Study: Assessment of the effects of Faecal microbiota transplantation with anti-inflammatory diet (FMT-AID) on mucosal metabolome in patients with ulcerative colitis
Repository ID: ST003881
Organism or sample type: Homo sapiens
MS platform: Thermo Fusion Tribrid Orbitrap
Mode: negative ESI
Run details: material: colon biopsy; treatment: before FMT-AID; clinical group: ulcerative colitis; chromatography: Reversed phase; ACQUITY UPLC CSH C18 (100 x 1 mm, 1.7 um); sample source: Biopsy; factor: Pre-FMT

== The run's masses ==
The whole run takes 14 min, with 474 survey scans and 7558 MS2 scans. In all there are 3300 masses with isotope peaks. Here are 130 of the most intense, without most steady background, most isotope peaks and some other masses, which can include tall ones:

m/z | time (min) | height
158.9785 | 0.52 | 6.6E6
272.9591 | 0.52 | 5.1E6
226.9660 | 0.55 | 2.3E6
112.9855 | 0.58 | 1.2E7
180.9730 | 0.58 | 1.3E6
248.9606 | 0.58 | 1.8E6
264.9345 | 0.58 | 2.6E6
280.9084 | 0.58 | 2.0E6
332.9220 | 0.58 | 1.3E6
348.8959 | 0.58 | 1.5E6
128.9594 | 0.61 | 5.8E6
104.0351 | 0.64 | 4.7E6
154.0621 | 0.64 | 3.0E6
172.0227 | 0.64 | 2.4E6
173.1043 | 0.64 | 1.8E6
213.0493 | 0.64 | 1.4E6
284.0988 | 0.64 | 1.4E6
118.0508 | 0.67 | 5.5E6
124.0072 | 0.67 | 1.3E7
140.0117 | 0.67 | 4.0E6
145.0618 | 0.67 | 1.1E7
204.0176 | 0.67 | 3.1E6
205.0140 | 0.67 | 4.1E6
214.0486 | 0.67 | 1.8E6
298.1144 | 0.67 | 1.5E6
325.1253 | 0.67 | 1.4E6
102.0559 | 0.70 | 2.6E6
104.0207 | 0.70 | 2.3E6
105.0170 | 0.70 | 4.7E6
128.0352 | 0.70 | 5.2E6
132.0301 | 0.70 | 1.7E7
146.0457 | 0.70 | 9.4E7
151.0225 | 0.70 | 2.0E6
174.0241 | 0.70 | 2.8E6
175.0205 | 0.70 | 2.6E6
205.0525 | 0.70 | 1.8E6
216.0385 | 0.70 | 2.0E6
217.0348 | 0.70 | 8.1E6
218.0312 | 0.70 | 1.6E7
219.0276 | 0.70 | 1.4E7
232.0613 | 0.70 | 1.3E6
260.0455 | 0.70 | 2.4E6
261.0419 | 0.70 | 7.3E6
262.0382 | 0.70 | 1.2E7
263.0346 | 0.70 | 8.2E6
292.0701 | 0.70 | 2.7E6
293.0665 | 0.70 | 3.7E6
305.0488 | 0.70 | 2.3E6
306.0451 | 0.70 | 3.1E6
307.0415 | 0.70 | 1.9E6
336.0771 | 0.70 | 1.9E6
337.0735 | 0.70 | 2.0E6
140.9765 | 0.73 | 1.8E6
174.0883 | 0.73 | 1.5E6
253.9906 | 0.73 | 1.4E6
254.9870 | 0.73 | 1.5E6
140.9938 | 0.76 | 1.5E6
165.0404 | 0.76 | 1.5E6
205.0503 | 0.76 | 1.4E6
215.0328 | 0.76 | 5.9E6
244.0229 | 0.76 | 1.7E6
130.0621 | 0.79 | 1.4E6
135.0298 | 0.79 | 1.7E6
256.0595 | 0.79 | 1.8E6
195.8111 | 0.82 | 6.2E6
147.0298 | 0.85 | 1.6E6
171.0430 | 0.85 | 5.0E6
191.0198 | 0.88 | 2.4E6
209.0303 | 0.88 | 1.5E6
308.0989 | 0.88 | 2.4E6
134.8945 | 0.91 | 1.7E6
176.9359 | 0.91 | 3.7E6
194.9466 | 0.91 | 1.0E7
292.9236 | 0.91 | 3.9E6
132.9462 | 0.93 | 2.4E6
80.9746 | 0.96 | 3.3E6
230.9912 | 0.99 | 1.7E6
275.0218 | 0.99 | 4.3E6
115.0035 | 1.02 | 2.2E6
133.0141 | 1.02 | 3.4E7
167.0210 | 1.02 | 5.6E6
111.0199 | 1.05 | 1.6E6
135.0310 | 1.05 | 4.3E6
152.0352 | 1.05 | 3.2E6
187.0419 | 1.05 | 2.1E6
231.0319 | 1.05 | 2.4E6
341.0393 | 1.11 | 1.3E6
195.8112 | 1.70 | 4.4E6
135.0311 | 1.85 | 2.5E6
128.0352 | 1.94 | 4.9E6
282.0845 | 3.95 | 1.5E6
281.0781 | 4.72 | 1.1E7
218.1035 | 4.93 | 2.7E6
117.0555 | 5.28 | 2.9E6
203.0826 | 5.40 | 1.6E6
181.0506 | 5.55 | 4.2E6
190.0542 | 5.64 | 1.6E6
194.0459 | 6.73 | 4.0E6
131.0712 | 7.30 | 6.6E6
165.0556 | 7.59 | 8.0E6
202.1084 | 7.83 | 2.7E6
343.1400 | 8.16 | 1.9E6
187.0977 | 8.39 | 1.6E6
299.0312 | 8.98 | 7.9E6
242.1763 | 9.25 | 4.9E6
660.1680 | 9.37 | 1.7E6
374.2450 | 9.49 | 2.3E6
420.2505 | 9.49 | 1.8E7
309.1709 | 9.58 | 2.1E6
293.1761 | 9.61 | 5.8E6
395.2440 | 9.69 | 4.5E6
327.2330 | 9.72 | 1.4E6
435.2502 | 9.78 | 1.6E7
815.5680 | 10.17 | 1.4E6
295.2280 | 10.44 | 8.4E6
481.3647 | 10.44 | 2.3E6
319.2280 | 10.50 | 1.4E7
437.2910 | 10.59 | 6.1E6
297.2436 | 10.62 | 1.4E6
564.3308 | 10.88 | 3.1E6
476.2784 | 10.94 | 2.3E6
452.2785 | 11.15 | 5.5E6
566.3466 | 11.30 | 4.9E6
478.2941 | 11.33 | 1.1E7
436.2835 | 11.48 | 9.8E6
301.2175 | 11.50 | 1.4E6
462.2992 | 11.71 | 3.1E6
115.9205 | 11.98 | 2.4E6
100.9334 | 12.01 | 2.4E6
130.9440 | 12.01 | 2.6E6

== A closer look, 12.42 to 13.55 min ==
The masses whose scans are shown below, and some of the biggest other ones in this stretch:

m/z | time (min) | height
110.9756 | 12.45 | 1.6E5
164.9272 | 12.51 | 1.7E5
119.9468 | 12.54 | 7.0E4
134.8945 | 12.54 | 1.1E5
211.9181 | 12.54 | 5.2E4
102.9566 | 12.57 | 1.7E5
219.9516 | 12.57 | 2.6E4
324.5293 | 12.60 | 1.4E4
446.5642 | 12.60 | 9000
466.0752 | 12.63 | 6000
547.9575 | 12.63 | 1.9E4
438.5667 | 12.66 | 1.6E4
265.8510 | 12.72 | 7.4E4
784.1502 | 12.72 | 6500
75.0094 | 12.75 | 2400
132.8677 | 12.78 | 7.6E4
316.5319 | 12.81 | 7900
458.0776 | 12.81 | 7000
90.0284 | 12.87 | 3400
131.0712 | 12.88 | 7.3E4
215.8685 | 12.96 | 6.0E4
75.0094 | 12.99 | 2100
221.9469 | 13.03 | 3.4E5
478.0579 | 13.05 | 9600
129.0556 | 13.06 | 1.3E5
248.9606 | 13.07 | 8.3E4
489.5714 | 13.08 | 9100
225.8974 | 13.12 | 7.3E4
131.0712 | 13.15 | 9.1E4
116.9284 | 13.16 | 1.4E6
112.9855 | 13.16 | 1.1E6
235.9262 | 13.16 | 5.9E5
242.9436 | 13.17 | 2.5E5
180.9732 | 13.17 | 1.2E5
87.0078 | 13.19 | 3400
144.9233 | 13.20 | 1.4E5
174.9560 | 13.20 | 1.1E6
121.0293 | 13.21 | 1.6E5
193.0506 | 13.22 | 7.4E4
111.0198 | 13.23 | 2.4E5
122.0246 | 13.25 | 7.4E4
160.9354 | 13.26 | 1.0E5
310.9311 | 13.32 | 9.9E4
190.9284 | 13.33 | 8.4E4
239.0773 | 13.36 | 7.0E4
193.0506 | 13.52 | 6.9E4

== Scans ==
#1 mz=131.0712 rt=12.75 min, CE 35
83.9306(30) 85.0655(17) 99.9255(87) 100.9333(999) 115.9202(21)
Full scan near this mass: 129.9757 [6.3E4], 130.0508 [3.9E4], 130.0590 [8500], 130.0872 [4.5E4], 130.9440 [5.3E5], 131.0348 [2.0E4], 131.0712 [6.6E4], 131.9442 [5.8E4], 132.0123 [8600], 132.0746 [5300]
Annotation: Likely inorganic or metal-containing ion. Estimated probability 0.80. The spectrum may be mixed.

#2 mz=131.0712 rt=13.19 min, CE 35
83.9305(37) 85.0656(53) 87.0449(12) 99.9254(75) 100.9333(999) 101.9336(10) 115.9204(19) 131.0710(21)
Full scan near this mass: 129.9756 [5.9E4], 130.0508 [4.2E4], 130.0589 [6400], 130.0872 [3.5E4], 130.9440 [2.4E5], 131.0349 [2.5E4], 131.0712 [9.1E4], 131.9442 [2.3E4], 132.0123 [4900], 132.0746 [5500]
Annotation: Likely inorganic or metal-containing ion. Estimated probability 0.80. The spectrum may be mixed.

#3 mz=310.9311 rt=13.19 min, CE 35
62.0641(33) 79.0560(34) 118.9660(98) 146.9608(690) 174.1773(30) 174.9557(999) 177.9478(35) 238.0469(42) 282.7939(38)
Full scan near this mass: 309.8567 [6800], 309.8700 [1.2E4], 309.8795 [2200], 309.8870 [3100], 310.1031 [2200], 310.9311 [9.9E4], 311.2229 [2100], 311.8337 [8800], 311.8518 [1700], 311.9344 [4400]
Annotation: Likely inorganic or metal-containing ion. Estimated probability 0.80.

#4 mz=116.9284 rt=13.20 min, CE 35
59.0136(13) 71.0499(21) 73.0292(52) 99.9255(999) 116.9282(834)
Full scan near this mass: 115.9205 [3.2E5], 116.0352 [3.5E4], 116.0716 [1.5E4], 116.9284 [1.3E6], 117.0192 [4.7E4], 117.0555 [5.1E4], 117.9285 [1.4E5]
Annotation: Likely inorganic or metal-containing ion. Estimated probability 0.65.

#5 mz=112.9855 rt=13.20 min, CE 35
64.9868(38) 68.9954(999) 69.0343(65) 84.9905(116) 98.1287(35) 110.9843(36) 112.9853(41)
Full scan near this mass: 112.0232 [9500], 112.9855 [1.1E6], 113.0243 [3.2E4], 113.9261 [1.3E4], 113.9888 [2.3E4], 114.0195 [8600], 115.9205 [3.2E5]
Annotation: Likely Trifluoroacetic acid, O=C(O)C(F)(F)F (C2HF3O2, [M-H]-). Estimated probability 0.81. Likely class: Carboxylic acids and derivatives.
Peaks: m/z 68.9954 CF3- (CO2 lost) | m/z 84.9905 CF3O- (CO lost) | m/z 112.9853 C2F3O2- precursor
Structure candidates for C2HF3O2 [M-H]-, most likely first: Trifluoroacetic acid, O=C(O)C(F)(F)F (0.81) | none of these (0.19)

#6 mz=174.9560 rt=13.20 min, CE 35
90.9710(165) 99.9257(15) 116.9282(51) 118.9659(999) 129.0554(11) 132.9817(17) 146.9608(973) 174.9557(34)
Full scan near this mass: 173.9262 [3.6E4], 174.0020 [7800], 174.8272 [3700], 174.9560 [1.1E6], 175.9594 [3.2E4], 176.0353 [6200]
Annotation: Reads as calcium adduct ion (CaC3H3O6-). Estimated probability 0.89.

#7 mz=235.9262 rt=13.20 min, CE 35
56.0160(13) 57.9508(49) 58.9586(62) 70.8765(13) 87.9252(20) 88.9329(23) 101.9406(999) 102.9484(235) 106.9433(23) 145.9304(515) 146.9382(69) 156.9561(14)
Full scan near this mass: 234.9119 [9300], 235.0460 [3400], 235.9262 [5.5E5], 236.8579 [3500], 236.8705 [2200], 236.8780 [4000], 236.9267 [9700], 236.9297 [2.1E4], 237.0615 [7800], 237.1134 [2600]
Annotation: Likely inorganic or metal-containing ion. Estimated probability 0.80.

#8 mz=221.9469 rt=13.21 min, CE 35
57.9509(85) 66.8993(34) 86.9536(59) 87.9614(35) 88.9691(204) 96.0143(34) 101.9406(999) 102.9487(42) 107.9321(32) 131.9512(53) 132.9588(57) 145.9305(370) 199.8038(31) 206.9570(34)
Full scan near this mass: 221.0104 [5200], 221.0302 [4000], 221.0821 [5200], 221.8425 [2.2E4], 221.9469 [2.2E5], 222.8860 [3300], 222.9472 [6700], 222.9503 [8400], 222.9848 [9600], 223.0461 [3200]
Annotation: Likely inorganic or metal-containing ion. Estimated probability 0.80.

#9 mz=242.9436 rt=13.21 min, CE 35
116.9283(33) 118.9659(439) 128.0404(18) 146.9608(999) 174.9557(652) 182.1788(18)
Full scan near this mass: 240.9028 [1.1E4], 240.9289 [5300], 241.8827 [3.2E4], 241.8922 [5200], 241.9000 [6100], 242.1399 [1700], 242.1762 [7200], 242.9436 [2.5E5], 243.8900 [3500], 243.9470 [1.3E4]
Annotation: Likely inorganic or metal-containing ion. This scan alone may not settle the call. Estimated probability 0.78.

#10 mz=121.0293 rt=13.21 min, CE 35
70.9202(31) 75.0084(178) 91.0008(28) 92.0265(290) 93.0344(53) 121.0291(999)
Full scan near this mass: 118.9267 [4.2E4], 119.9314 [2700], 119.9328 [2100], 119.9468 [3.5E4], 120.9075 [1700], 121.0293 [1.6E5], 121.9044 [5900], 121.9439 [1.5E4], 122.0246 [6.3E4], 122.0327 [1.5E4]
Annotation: Tentatively 4-hydroxybenzaldehyde, O=Cc1ccc(O)cc1 or a related isomer (C7H6O2, [M-H]-). Estimated probability 0.64. Likely class: Organooxygen compounds.
Peaks: m/z 92.0265 C6H4O-• | m/z 93.0344 C6H5O- (CO lost) | m/z 121.0291 C7H5O2- precursor
Structure candidates for C7H6O2 [M-H]-, most likely first: 4-hydroxybenzaldehyde, O=Cc1ccc(O)cc1 (0.32) | 3-Hydroxybenzaldehyde, O=Cc1cccc(O)c1 (0.18) | 3-(hydroxymethylidene)cyclopenta-1,4-diene-1-carbaldehyde, O=CC1=CC(=CO)C=C1 (0.04) | none of these (0.46)

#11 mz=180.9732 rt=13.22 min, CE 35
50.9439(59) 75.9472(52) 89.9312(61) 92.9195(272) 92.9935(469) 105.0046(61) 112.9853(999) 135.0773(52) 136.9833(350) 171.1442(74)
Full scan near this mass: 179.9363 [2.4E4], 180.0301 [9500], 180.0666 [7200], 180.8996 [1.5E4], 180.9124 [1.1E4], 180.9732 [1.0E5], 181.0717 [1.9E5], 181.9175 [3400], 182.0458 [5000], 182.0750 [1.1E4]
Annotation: Tentatively Trifluoroacetic acid, O=C(O)C(F)(F)F (C2HF3O2, [M-H+HCOONa]-). Another ion of the same compound would help confirm this. Estimated probability 0.68. The spectrum may be mixed.
Peaks: m/z 112.9853 C2F3O2- (CHNaO2 lost) | m/z 136.9833 C2HF3NaO2- (CO2 lost)

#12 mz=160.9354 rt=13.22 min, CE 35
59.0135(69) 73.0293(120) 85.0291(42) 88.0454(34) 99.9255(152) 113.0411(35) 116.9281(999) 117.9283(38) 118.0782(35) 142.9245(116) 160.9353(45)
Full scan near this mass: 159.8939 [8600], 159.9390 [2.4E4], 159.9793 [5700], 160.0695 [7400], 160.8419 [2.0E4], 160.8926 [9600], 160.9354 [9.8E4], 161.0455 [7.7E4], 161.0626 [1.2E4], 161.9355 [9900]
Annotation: Likely inorganic or metal-containing ion. Estimated probability 0.80. The spectrum may be mixed.

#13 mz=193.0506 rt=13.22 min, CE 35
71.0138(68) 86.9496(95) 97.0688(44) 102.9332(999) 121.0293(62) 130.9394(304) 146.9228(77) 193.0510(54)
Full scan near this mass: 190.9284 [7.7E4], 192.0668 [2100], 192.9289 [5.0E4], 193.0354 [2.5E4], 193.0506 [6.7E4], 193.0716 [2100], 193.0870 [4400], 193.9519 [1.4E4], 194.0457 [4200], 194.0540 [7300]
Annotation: Tentative composition C10H9O4-. Some main peaks are unassigned, so the spectrum may be mixed. The spectrum may be mixed.

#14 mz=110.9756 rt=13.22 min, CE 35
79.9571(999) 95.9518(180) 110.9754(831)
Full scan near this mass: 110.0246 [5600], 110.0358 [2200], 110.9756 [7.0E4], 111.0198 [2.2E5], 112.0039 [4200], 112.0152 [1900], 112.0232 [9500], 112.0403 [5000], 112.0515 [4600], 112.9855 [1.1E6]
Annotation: Likely Methyl bisulfate, COS(=O)(=O)O (CH4O4S, [M-H]-). Estimated probability 0.81. Likely class: Organic sulfuric acids and derivatives. The spectrum may be mixed.
Structure candidates for CH4O4S [M-H]-, most likely first: Methyl bisulfate, COS(=O)(=O)O (0.81) | none of these (0.19)

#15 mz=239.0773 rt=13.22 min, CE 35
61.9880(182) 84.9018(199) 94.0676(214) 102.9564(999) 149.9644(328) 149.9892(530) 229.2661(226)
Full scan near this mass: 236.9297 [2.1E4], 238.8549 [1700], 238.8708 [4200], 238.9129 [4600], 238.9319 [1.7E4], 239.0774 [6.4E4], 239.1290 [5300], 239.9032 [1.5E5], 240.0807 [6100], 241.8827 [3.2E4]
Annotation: Tentative composition C8H15O8-. This scan alone may not settle the call. Some main peaks are unassigned, so the spectrum may be mixed.

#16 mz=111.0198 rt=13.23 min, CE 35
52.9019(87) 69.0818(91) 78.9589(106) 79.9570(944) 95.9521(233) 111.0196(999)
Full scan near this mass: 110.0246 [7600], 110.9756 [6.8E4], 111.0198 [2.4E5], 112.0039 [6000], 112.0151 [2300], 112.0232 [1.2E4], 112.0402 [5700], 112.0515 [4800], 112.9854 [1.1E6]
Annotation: Likely inorganic or metal-containing ion. Estimated probability 0.65.

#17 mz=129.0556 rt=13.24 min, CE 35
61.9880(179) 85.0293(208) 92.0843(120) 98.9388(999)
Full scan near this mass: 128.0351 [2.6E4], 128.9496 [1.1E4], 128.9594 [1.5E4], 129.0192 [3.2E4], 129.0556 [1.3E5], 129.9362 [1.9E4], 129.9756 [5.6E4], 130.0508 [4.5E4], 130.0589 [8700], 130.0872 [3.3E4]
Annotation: Tentative composition C6H9O3-. Some main peaks are unassigned, so the spectrum may be mixed.

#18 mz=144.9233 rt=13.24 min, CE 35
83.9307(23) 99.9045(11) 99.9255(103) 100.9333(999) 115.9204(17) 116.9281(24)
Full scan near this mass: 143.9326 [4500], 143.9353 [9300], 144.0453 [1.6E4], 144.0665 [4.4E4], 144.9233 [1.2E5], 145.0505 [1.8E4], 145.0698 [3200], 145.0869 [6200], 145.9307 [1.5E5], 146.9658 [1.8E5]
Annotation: Likely inorganic or metal-containing ion. Estimated probability 0.80.

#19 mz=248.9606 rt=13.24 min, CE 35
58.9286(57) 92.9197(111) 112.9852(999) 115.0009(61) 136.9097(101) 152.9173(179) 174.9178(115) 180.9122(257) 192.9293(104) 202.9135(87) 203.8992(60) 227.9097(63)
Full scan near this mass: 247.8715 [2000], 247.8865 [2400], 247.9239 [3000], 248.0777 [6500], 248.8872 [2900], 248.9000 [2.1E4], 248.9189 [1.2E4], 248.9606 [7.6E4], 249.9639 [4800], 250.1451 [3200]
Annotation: Likely inorganic or metal-containing ion. This scan alone may not settle the call. Estimated probability 0.78.

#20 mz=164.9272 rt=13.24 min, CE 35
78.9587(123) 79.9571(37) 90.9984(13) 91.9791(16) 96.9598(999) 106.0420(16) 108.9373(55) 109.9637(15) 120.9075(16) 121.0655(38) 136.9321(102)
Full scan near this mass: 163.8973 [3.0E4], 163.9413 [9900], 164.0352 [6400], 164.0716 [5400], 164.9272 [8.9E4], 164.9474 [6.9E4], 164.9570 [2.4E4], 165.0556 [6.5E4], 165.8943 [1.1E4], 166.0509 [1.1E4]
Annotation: Likely inorganic or metal-containing ion. Estimated probability 0.80. The spectrum may be mixed.

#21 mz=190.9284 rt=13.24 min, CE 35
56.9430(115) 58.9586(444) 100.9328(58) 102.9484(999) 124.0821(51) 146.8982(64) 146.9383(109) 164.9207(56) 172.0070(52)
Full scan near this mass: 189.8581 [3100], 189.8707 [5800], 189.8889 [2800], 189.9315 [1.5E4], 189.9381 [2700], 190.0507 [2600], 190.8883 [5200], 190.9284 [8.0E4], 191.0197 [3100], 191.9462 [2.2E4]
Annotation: Likely inorganic or metal-containing ion. Estimated probability 0.80.

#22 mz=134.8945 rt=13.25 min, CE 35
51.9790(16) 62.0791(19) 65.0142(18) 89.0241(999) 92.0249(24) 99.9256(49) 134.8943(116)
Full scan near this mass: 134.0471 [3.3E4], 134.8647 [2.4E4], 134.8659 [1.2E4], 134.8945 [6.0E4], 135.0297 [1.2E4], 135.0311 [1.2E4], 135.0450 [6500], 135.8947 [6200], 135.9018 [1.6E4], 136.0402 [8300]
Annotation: Likely inorganic or metal-containing ion. This scan alone may not settle the call. Estimated probability 0.78. The spectrum may be mixed.

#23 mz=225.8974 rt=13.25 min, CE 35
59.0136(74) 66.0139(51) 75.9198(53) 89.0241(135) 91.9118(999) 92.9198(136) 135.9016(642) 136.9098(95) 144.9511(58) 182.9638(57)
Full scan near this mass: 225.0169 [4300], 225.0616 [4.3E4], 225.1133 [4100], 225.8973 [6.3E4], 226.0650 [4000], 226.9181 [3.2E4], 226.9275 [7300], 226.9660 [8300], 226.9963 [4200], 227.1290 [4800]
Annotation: Likely inorganic or metal-containing ion. Estimated probability 0.80.

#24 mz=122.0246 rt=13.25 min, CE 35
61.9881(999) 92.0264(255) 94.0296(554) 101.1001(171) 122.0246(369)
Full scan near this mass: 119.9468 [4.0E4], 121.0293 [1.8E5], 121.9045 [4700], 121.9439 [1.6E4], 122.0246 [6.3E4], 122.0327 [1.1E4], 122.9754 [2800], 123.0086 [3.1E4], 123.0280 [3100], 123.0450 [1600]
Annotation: Tentative composition C6H4NO2-. This scan alone may not settle the call.

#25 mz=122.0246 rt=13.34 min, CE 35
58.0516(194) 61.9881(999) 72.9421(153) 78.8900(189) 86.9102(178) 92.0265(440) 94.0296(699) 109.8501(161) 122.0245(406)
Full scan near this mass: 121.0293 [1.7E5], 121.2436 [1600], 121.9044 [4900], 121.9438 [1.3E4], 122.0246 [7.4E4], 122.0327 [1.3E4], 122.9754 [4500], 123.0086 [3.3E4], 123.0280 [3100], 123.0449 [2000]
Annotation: Tentative composition C6H4NO2-. This scan alone may not settle the call.

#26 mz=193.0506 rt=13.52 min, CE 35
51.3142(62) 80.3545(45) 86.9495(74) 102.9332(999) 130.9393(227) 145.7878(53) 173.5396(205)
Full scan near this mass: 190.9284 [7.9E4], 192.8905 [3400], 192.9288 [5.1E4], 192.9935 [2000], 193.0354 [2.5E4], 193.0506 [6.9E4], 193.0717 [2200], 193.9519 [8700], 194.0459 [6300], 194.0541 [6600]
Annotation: Tentative composition C10H9O4-. Some main peaks are unassigned, so the spectrum may be mixed. The spectrum may be mixed.

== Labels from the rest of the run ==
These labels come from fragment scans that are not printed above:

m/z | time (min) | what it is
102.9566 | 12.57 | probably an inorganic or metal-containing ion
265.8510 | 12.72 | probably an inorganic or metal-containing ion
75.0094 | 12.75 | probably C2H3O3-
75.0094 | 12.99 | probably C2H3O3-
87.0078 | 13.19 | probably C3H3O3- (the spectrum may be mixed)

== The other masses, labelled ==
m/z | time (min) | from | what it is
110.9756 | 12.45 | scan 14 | likely Methyl bisulfate, CH4O4S [M-H]- (the spectrum may be mixed)
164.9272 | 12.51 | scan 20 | probably an inorganic or metal-containing ion
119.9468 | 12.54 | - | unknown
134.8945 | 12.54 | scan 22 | probably an inorganic or metal-containing ion
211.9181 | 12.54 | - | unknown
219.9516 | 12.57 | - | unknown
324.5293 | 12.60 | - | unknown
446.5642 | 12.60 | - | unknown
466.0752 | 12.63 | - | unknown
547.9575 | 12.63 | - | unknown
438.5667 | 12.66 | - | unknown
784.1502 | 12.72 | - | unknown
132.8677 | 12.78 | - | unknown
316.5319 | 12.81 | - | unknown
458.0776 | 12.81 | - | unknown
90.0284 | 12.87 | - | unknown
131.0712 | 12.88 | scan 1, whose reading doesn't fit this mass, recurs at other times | unknown (perhaps background, or a peak's tail)
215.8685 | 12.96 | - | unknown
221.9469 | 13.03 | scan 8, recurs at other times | probably an inorganic or metal-containing ion (perhaps background, or a peak's tail)
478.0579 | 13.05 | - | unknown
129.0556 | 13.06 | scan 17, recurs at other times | tentatively C6H9O3- (the spectrum may be mixed) (perhaps background, or a peak's tail)
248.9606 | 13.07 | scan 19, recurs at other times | probably an inorganic or metal-containing ion (perhaps background, or a peak's tail)
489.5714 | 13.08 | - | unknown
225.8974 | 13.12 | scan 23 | probably an inorganic or metal-containing ion
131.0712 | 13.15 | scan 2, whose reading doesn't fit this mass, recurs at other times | unknown (perhaps background, or a peak's tail)
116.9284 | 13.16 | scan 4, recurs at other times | probably an inorganic or metal-containing ion (perhaps background, or a peak's tail)
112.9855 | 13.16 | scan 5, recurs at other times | likely Trifluoroacetic acid, C2HF3O2 [M-H]-, usually a lab contaminant (perhaps background, or a peak's tail)
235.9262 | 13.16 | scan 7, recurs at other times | probably an inorganic or metal-containing ion (perhaps background, or a peak's tail)
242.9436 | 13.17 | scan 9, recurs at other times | probably an inorganic or metal-containing ion (perhaps background, or a peak's tail)
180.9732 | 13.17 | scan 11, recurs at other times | tentatively Trifluoroacetic acid, C2HF3O2 [M-H+HCOONa]- (the spectrum may be mixed), usually a lab contaminant (perhaps background, or a peak's tail)
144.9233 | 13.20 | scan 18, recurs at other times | probably an inorganic or metal-containing ion (perhaps background, or a peak's tail)
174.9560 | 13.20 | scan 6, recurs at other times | probably a calcium adduct ion (perhaps background, or a peak's tail)
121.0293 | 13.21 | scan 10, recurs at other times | tentatively 4-hydroxybenzaldehyde or an isomer, C7H6O2 [M-H]- (perhaps background, or a peak's tail)
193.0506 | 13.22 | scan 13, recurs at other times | tentatively C10H9O4- (the spectrum may be mixed) (perhaps background, or a peak's tail)
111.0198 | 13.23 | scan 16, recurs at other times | probably an inorganic or metal-containing ion (perhaps background, or a peak's tail)
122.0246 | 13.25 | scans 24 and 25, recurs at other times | tentatively C6H4NO2- (perhaps background, or a peak's tail)
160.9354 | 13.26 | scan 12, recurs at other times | probably an inorganic or metal-containing ion (perhaps background, or a peak's tail)
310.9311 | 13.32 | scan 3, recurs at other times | probably an inorganic or metal-containing ion (perhaps background, or a peak's tail)
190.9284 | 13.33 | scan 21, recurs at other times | probably an inorganic or metal-containing ion (perhaps background, or a peak's tail)
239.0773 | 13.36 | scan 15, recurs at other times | tentatively C8H15O8- (the spectrum may be mixed) (perhaps background, or a peak's tail)
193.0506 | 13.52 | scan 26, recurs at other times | tentatively C10H9O4- (the spectrum may be mixed) (perhaps background, or a peak's tail)